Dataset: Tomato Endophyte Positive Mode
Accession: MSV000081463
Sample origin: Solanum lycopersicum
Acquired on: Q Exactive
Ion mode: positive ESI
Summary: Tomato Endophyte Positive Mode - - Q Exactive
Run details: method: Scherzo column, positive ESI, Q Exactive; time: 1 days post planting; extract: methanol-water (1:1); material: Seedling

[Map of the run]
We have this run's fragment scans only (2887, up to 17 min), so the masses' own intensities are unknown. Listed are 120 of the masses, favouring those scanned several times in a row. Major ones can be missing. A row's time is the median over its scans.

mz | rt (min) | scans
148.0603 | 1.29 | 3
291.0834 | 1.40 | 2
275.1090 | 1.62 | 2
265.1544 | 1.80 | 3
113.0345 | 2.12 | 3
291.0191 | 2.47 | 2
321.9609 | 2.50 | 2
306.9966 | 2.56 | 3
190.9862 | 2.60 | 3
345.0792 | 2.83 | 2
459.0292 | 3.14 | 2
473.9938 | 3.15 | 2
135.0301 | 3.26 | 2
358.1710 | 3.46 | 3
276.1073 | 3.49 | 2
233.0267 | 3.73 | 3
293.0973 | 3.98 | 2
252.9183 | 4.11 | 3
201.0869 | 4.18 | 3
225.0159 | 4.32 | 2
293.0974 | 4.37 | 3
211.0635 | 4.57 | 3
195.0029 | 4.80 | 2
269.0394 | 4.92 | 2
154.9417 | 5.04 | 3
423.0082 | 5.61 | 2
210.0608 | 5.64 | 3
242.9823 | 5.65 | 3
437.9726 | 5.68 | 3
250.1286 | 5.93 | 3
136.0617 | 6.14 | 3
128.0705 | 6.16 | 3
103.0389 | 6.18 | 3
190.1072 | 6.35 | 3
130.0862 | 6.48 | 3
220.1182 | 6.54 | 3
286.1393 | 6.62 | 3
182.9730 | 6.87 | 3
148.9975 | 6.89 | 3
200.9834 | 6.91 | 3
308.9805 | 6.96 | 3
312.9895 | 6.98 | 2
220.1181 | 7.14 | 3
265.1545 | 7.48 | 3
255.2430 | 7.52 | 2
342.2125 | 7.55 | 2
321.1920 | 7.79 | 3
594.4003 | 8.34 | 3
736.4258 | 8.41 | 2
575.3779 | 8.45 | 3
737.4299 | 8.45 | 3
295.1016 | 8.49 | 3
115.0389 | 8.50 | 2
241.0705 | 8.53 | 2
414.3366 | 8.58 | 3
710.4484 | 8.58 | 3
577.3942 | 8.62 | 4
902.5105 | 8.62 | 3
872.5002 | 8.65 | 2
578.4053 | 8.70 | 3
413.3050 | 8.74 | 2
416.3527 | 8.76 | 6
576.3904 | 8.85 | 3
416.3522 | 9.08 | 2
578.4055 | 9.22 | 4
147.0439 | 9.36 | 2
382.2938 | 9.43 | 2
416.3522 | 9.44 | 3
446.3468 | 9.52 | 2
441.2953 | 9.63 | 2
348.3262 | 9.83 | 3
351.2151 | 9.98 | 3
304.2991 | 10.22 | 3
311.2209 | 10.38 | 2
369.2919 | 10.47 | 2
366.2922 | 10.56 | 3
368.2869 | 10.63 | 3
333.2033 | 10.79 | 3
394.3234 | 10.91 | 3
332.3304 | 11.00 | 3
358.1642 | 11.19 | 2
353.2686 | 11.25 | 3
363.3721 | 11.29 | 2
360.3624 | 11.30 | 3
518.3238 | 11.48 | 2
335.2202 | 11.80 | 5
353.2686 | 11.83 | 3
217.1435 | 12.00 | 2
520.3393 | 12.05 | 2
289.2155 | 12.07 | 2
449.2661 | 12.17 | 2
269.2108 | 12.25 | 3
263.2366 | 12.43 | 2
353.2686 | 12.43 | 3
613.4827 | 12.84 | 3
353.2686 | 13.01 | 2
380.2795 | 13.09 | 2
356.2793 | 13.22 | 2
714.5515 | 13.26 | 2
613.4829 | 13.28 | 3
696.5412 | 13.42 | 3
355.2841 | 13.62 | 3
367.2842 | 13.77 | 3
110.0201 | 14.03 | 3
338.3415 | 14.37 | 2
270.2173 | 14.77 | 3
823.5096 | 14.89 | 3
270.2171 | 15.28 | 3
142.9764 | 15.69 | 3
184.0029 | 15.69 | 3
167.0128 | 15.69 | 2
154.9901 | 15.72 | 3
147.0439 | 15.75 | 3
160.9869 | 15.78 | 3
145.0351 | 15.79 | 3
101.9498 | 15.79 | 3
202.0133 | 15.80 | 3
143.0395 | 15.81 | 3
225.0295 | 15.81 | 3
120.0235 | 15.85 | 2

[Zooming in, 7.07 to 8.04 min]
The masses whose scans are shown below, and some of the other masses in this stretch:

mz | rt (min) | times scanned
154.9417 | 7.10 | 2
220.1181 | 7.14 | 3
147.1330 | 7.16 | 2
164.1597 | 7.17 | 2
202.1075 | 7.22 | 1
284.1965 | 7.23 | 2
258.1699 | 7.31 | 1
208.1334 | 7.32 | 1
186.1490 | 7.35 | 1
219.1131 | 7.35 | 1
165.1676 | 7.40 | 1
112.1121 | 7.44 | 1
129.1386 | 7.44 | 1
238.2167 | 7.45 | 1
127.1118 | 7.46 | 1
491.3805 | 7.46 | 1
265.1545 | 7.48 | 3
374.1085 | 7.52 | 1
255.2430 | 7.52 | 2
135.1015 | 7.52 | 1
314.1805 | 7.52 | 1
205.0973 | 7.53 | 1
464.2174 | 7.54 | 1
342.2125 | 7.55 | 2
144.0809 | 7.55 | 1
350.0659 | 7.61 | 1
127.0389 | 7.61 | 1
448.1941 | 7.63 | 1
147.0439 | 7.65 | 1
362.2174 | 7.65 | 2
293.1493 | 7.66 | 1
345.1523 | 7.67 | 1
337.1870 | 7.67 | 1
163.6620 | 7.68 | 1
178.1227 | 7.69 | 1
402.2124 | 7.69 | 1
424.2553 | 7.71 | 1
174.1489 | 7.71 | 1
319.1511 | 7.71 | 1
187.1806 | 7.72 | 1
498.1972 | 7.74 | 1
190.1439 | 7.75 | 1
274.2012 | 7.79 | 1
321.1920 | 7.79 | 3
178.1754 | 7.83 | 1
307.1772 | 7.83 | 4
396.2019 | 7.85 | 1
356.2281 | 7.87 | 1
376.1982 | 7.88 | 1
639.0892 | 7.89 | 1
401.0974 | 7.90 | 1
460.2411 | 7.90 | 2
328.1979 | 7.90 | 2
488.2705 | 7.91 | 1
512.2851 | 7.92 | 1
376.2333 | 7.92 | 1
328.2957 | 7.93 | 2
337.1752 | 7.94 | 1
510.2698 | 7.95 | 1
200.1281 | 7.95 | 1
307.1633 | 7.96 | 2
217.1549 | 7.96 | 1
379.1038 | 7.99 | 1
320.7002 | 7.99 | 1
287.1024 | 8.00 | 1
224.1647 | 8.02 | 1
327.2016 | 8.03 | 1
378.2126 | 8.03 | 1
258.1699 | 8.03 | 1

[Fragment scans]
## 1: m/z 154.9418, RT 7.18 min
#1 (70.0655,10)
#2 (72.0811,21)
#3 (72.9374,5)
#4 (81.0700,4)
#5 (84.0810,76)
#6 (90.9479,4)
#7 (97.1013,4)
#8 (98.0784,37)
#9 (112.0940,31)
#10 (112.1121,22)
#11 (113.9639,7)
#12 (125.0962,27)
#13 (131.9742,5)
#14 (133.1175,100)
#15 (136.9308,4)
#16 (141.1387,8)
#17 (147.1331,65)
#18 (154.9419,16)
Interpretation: Unknown.

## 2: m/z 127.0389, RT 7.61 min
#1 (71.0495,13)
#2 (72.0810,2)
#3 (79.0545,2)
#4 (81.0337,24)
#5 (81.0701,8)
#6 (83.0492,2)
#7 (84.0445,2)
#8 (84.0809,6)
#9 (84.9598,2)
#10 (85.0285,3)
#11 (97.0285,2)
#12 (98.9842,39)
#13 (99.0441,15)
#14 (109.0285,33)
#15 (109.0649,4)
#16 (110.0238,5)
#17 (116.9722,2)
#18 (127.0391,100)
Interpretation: Mass differences fit H2O to 109.0285, CO to 99.0441, CH2O2 to 81.0337. Fragments with one fitting formula: 109.0285 C6H5O2+, 99.0441 C5H7O2+, 97.0285 C5H5O2+, 85.0285 C4H5O2+, 81.0337 C5H5O+, 71.0495 C4H7O+.

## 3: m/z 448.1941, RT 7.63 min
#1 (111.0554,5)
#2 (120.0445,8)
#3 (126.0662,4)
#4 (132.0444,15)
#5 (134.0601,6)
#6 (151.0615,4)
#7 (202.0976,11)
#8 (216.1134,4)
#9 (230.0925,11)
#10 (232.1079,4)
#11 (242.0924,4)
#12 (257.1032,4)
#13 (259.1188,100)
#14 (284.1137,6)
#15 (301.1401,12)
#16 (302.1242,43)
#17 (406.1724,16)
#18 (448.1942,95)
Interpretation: [M+H]+ of C19H25N7O6; best candidate, uncertain: NC1=NC2NCC(CNc3ccc(C(=O)NC(CCC(=O)O)C(=O)O)cc3)NC2C(=O)N1. Estimated probability 0.60. Likely class: Carboxylic acids and derivatives.
Peak assignments: 448.1942 = precursor; 406.1724 = C18H24N5O6+; 302.1242 = C14H16N5O3+; 257.1032 = C13H13N4O2+; 230.0925 = C12H12N3O2+; 216.1134 = C12H14N3O+; 202.0976 = C11H12N3O+; 134.0601 = C8H8NO+; 132.0444 = C8H6NO+; 126.0662 = C5H8N3O+; 120.0445 = C7H6NO+; 111.0554 = C5H7N2O+
Possible structures for C19H25N7O6 [M+H]+ (probability): NC1=NC2NCC(CNc3ccc(C(=O)NC(CCC(=O)O)C(=O)O)cc3)NC2C(=O)N1 0.60; other 0.40

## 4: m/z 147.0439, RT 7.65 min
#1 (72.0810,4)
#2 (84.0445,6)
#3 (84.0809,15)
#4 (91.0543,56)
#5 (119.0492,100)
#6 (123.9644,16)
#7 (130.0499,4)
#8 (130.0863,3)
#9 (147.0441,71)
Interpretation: Mass differences fit CO to 119.0492. Fragments with one fitting formula: 91.0543 C7H7+, 84.0809 C5H10N+, 84.0445 C4H6NO+.

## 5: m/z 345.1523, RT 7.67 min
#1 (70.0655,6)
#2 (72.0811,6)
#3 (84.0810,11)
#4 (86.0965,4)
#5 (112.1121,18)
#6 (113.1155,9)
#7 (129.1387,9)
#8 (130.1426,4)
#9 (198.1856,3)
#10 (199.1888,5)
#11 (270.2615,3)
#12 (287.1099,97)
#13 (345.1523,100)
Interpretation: Tentative composition C15H22N4NaO4+. This ion alone may not settle the call.

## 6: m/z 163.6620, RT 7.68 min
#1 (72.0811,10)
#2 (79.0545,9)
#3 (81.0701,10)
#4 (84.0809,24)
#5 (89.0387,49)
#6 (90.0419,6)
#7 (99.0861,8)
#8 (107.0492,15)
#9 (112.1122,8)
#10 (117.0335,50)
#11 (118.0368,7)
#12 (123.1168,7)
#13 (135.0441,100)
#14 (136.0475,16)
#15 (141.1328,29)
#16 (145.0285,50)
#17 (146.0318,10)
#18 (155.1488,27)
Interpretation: No annotation.

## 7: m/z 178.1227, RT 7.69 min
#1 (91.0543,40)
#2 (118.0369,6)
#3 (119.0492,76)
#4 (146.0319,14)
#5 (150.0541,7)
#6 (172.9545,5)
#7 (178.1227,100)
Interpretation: Ion formula C11H16NO+; adduct and structure open. A better scan would help confirm this. Estimated probability 0.98.
Peak assignments: 178.1227 = precursor; 119.0492 = C8H7O+; 91.0543 = C7H7+
Possible structures for C11H16NO [M]+ (probability): [(E)-2-(4-hydroxyphenyl)ethenyl]-trimethylazanium, C[N+](C)(C)C=Cc1ccc(O)cc1 0.11; trimethyl(phenacyl)azanium, C[N+](C)(C)CC(=O)c1ccccc1 0.09; trimethyl-(4-methylbenzoyl)azanium, Cc1ccc(C(=O)[N+](C)(C)C)cc1 0.05; (2-formylphenyl)methyl-trimethylazanium, C[N+](C)(C)Cc1ccccc1C=O 0.05; other 0.70

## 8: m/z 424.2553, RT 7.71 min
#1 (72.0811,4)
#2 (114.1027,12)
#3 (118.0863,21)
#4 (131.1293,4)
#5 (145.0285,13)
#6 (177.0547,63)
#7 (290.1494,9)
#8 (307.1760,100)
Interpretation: Tentative composition C20H34N5O5+. This ion alone may not settle the call. Estimated probability 0.76.
Peak assignments: 307.1760 = C15H23N4O3+; 290.1494 = C15H20N3O3+; 177.0547 = C10H9O3+; 145.0285 = C9H5O2+; 131.1293 = C5H15N4+; 118.0863 = C5H12NO2+; 114.1027 = C5H12N3+

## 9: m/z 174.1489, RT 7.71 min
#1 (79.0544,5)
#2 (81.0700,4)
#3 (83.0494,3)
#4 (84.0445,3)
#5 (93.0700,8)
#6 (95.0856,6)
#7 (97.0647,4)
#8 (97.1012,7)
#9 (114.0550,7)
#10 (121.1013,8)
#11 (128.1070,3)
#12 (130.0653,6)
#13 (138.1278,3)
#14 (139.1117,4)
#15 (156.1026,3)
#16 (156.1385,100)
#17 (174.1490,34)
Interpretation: [M+H]+ of C9H19NO2; best candidate, uncertain: 9-aminononanoic acid, NCCCCCCCCC(=O)O. Estimated probability 0.64.
Peak assignments: 174.1490 = precursor; 156.1385 = C9H18NO+; 139.1117 = C9H15O+; 121.1013 = C9H13+; 97.1012 = C7H13+; 95.0856 = C7H11+; 93.0700 = C7H9+; 81.0700 = C6H9+; 79.0544 = C6H7+
Possible structures for C9H19NO2 [M+H]+ (probability): 9-aminononanoic acid, NCCCCCCCCC(=O)O 0.64; other 0.36

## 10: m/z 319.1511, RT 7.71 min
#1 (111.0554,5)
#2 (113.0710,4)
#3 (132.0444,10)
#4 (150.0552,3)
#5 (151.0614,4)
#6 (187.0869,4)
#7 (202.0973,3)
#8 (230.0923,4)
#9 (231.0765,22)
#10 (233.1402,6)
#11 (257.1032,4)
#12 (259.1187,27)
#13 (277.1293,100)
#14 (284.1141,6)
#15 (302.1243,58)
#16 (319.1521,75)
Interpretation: Mass differences fit NH3 to 302.1243. Formula candidates: C13H23N2O7+, score 0.28.

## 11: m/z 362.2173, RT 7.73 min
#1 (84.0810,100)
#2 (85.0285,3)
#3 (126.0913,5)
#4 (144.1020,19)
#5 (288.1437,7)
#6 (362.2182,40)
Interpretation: Tentative composition C17H32NO7+. This ion alone may not settle the call. Estimated probability 0.62.
Peak assignments: 362.2182 = precursor; 288.1437 = C13H22NO6+; 144.1020 = C7H14NO2+; 126.0913 = C7H12NO+; 84.0810 = C5H10N+

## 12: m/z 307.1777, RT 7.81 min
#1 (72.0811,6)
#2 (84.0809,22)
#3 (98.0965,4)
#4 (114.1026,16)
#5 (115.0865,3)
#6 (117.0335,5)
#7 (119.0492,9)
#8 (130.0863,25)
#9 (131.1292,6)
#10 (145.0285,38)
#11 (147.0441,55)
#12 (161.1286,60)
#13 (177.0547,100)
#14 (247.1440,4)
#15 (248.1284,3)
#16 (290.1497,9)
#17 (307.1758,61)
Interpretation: [M+H]+ of C15H22N4O3; best candidate, uncertain: Feruloyl agmatine, COc1cc(C=CC(=O)NCCCCNC(=N)N)ccc1O. Estimated probability 0.67.
Peak assignments: 307.1758 = precursor; 290.1497 = C15H20N3O3+; 247.1440 = C14H19N2O2+; 177.0547 = C10H9O3+; 161.1286 = C7H17N2O2+; 147.0441 = C9H7O2+; 145.0285 = C9H5O2+; 131.1292 = C5H15N4+; 130.0863 = C6H12NO2+; 119.0492 = C8H7O+; 117.0335 = C8H5O+; 114.1026 = C5H12N3+; 98.0965 = C6H12N+; 84.0809 = C5H10N+; 72.0811 = C4H10N+
Possible structures for C15H22N4O3 [M+H]+ (probability): Feruloyl agmatine, COc1cc(C=CC(=O)NCCCCNC(=N)N)ccc1O 0.67; COc1cc(C=CC(=O)NC(N)=NCCCCN)ccc1O 0.06; other 0.27

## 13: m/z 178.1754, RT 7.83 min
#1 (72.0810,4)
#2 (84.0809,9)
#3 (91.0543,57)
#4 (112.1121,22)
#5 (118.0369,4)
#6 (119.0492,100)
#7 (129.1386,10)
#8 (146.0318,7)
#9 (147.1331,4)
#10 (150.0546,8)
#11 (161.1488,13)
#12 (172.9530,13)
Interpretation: Mass differences fit NH3 to 161.1488.

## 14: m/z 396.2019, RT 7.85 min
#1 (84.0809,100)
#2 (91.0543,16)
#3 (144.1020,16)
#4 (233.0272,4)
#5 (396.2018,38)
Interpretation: Tentative composition C20H30NO7+. Estimated probability 0.72.
Peak assignments: 396.2018 = precursor; 144.1020 = C7H14NO2+; 91.0543 = C7H7+; 84.0809 = C5H10N+

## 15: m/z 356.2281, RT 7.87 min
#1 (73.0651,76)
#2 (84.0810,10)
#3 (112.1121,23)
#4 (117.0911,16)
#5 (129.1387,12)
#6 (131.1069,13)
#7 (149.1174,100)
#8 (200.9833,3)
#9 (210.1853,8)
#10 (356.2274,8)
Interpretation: Formula candidates: C15H34NO8+, score 0.62. If C15H34NO8+: fragments: 210.1853 C13H24NO+, 149.1174 C7H17O3+, 131.1069 C7H15O2+, 117.0911 C6H13O2+, 73.0651 C4H9O+.

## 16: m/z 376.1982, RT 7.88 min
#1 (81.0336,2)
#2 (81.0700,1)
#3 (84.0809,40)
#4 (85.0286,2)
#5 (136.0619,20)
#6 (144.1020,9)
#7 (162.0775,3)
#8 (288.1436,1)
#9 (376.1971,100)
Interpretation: Fragments with one fitting formula: 162.0775 C7H8N5+, 144.1020 C7H14NO2+, 136.0619 C5H6N5+, 84.0809 C5H10N+, 81.0336 C5H5O+. Formula candidates: C18H26N5O4+, score 0.28.

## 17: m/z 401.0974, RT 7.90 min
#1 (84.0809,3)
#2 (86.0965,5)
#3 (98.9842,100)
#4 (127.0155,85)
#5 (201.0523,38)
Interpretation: Tentative composition C10H27O12P2+. Estimated probability 0.81.
Peak assignments: 201.0523 = C5H14O6P+; 127.0155 = C2H8O4P+; 98.9842 = H4O4P+

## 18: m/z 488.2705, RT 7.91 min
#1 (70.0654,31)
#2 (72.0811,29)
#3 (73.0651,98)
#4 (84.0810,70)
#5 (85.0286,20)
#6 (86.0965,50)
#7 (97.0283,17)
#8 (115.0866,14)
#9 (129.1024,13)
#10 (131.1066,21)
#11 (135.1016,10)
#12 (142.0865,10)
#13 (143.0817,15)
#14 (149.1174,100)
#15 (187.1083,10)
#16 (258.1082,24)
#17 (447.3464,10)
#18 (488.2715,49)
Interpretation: Likely formula C21H37N5O8 ([M+H]+, ion C21H38N5O8+). A better scan would help confirm this. Estimated probability 0.85.
Peak assignments: 488.2715 = precursor; 258.1082 = C10H16N3O5+; 187.1083 = C8H15N2O3+; 149.1174 = C7H17O3+; 143.0817 = C6H11N2O2+; 142.0865 = C7H12NO2+; 135.1016 = C6H15O3+; 131.1066 = C7H15O2+; 129.1024 = C6H13N2O+; 115.0866 = C5H11N2O+; 97.0283 = C5H5O2+; 86.0965 = C5H12N+; 85.0286 = C4H5O2+; 84.0810 = C5H10N+; 73.0651 = C4H9O+; 72.0811 = C4H10N+; 70.0654 = C4H8N+

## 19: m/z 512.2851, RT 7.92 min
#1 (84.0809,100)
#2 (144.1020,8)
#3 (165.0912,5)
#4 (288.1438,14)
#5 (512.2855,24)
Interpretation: Formula candidates: C26H42NO9+, score 0.89. If C26H42NO9+: assigned ions: 288.1438 C13H22NO6+, 165.0912 C10H13O2+.

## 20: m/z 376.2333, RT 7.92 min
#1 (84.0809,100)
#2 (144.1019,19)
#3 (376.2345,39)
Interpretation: Tentative composition C18H34NO7+. Estimated probability 0.56.
Peak assignments: 376.2345 = precursor; 144.1019 = C7H14NO2+; 84.0809 = C5H10N+

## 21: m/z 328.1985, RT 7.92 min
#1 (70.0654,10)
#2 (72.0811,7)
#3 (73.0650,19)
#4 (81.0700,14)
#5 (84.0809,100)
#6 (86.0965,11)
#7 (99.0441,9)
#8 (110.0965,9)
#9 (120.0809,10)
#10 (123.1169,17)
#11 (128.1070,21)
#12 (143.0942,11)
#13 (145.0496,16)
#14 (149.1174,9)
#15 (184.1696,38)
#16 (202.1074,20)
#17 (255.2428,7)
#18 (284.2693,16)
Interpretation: Fragments with one fitting formula: 149.1174 C7H17O3+, 128.1070 C7H14NO+, 123.1169 C9H15+, 120.0809 C8H10N+, 110.0965 C7H12N+, 99.0441 C5H7O2+, 86.0965 C5H12N+, 84.0809 C5H10N+, 81.0700 C6H9+, 73.0650 C4H9O+, 72.0811 C4H10N+, 70.0654 C4H8N+.

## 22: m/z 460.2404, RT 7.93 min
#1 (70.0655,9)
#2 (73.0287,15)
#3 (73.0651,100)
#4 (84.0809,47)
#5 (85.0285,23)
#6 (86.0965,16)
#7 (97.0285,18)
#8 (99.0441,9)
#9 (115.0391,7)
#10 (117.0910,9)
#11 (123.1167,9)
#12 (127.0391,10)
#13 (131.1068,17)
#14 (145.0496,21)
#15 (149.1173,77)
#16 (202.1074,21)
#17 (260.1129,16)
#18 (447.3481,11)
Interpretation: Tentative composition C18H38NO12+. Estimated probability 0.59.
Peak assignments: 202.1074 = C9H16NO4+; 149.1173 = C7H17O3+; 145.0496 = C6H9O4+; 131.1068 = C7H15O2+; 127.0391 = C6H7O3+; 123.1167 = C9H15+; 117.0910 = C6H13O2+; 115.0391 = C5H7O3+; 99.0441 = C5H7O2+; 97.0285 = C5H5O2+; 85.0285 = C4H5O2+; 73.0651 = C4H9O+; 73.0287 = C3H5O2+

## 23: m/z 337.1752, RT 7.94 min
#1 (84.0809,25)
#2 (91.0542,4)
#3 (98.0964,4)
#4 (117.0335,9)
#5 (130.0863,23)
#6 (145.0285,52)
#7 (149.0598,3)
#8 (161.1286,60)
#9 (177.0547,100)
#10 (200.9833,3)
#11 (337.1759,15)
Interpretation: Likely formula C17H24N2O5 ([M+H]+, ion C17H25N2O5+). Estimated probability 0.93.
Peak assignments: 337.1759 = precursor; 177.0547 = C10H9O3+; 161.1286 = C7H17N2O2+; 145.0285 = C9H5O2+; 130.0863 = C6H12NO2+; 117.0335 = C8H5O+; 84.0809 = C5H10N+
Possible structures for C17H24N2O5 [M+H]+ (probability): CNC(CCCCNC(=O)C=Cc1ccc(O)c(OC)c1)C(=O)O (in silico) 0.09; CNCCCCC(NC(=O)C=Cc1ccc(O)c(OC)c1)C(=O)O (in silico) 0.06; other 0.85

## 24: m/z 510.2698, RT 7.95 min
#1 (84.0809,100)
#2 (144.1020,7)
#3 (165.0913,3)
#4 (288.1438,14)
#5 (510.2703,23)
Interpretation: Tentative composition C26H40NO9+. This ion alone may not settle the call. Estimated probability 0.69.
Peak assignments: 510.2703 = precursor; 288.1438 = C13H22NO6+; 144.1020 = C7H14NO2+; 84.0809 = C5H10N+

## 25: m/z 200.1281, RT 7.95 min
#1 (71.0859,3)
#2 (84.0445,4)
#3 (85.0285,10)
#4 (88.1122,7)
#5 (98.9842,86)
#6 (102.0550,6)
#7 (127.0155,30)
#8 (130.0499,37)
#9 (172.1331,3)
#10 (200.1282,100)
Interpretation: Ion formula C10H18NO3+; adduct and structure open. This ion alone may not settle the call.

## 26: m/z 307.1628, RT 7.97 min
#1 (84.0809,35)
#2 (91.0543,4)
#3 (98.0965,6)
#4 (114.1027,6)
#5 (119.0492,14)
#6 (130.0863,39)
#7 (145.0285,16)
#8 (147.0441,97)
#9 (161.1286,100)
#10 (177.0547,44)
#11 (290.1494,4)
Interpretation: Tentative composition C14H24N2NaO4+. This ion alone may not settle the call. Estimated probability 0.73.
Peak assignments: 161.1286 = C7H17N2O2+; 147.0441 = C9H7O2+; 145.0285 = C9H5O2+; 130.0863 = C6H12NO2+; 119.0492 = C8H7O+; 98.0965 = C6H12N+; 84.0809 = C5H10N+

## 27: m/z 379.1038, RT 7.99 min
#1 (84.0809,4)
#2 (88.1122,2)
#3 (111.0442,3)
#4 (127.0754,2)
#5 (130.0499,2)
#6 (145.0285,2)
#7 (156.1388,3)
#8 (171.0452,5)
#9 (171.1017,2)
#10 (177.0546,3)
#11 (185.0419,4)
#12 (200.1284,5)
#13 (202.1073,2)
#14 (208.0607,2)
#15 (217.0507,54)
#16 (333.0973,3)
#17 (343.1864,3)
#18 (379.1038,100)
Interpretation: Likely formula C13H24O9S ([M+Na]+, ion C13H24NaO9S+). A better scan would help confirm this. Estimated probability 0.78.
Peak assignments: 379.1038 = precursor; 333.0973 = C12H22NaO7S+; 217.0507 = C7H14NaO4S+; 177.0546 = C10H9O3+; 171.1017 = C9H15O3+; 171.0452 = C6H12NaO2S+; 111.0442 = C6H7O2+

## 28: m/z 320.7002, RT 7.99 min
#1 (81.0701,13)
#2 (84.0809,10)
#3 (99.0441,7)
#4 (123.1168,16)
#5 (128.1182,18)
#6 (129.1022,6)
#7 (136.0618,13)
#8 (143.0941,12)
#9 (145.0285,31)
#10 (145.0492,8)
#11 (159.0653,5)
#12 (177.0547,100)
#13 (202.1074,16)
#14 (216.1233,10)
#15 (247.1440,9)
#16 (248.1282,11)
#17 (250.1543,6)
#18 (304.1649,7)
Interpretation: Fragments with one fitting formula: 99.0441 C5H7O2+, 84.0809 C5H10N+, 81.0701 C6H9+.

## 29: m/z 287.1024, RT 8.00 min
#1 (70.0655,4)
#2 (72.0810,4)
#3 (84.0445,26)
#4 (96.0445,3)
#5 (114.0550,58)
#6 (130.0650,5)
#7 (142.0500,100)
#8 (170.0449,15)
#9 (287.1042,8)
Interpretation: Likely formula C15H14N2O4 ([M+H]+, ion C15H15N2O4+). Estimated probability 0.73.
Peak assignments: 287.1042 = precursor; 170.0449 = C7H8NO4+; 142.0500 = C6H8NO3+; 130.0650 = C9H8N+; 114.0550 = C5H8NO2+; 84.0445 = C4H6NO+; 70.0655 = C4H8N+

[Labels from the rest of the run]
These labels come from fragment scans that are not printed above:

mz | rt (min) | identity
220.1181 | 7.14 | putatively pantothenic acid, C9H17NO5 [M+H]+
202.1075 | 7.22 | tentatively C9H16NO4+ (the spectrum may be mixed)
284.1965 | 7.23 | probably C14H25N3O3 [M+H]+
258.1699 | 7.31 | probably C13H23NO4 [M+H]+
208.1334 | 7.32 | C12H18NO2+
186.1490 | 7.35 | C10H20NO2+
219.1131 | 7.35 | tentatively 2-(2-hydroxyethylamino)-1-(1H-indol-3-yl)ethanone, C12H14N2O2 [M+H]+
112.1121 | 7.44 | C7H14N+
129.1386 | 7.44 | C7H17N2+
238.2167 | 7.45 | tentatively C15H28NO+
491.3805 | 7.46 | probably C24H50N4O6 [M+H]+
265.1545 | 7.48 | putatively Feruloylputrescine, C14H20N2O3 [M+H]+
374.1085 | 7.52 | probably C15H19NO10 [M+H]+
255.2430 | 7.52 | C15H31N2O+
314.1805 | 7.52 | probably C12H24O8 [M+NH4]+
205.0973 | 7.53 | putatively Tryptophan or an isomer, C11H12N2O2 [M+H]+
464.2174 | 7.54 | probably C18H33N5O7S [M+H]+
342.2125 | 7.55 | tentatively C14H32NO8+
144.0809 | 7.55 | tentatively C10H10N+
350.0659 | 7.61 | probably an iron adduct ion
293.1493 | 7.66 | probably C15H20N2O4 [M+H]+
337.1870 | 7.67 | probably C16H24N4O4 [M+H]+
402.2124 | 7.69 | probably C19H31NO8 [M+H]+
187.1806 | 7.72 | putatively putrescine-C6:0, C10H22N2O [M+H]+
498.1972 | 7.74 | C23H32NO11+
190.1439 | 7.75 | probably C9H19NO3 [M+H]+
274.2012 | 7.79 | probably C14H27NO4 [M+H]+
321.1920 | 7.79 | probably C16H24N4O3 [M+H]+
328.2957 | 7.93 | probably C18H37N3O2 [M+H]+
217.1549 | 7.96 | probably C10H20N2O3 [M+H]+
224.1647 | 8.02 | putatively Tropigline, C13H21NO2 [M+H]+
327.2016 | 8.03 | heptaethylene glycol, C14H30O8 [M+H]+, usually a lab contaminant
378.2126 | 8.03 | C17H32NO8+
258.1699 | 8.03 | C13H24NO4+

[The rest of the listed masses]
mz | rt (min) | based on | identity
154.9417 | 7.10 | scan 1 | unassigned
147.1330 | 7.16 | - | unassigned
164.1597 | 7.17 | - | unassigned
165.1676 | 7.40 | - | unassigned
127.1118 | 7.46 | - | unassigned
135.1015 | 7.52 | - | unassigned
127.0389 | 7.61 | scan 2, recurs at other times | unassigned (perhaps background, or a peak's tail)
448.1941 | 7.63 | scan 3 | tentatively NC1=NC2NCC(CNc3ccc(C(=O)NC(CCC(=O)O)C(=O)O)cc3)NC2C(=O)N1, C19H25N7O6 [M+H]+
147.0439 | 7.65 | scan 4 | unassigned
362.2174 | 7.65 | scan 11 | tentatively C17H32NO7+
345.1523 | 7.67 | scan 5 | tentatively C15H22N4NaO4+
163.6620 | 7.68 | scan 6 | unassigned
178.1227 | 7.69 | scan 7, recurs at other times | probably C11H16NO+ (perhaps background, or a peak's tail)
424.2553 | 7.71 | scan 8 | tentatively C20H34N5O5+
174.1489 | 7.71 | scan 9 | tentatively 9-aminononanoic acid, C9H19NO2 [M+H]+
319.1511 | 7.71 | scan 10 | unassigned
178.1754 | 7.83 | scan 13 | unassigned
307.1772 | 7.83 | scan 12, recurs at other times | tentatively Feruloyl agmatine, C15H22N4O3 [M+H]+ (perhaps background, or a peak's tail)
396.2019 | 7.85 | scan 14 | tentatively C20H30NO7+
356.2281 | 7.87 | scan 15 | unassigned
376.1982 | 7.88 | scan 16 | unassigned
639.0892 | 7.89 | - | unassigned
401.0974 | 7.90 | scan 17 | tentatively C10H27O12P2+
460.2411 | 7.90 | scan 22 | tentatively C18H38NO12+
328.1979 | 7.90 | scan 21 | unassigned
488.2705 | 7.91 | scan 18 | probably C21H37N5O8 [M+H]+
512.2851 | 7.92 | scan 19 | unassigned
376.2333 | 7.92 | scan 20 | tentatively C18H34NO7+
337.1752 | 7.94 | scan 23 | probably C17H24N2O5 [M+H]+
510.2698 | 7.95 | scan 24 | tentatively C26H40NO9+
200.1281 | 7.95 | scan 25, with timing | probably [M+H-NH3]+ of the molecule that gives 217.1549 (C10H20N2O3)
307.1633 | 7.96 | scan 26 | tentatively C14H24N2NaO4+
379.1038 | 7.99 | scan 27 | probably C13H24O9S [M+Na]+
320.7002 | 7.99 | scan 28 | unassigned
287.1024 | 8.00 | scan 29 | probably C15H14N2O4 [M+H]+

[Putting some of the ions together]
- At 7.96 min, 2 masses probably come from one molecule, C10H20N2O3: 217.1549 [M+H]+ and 200.1281 [M+H-NH3]+.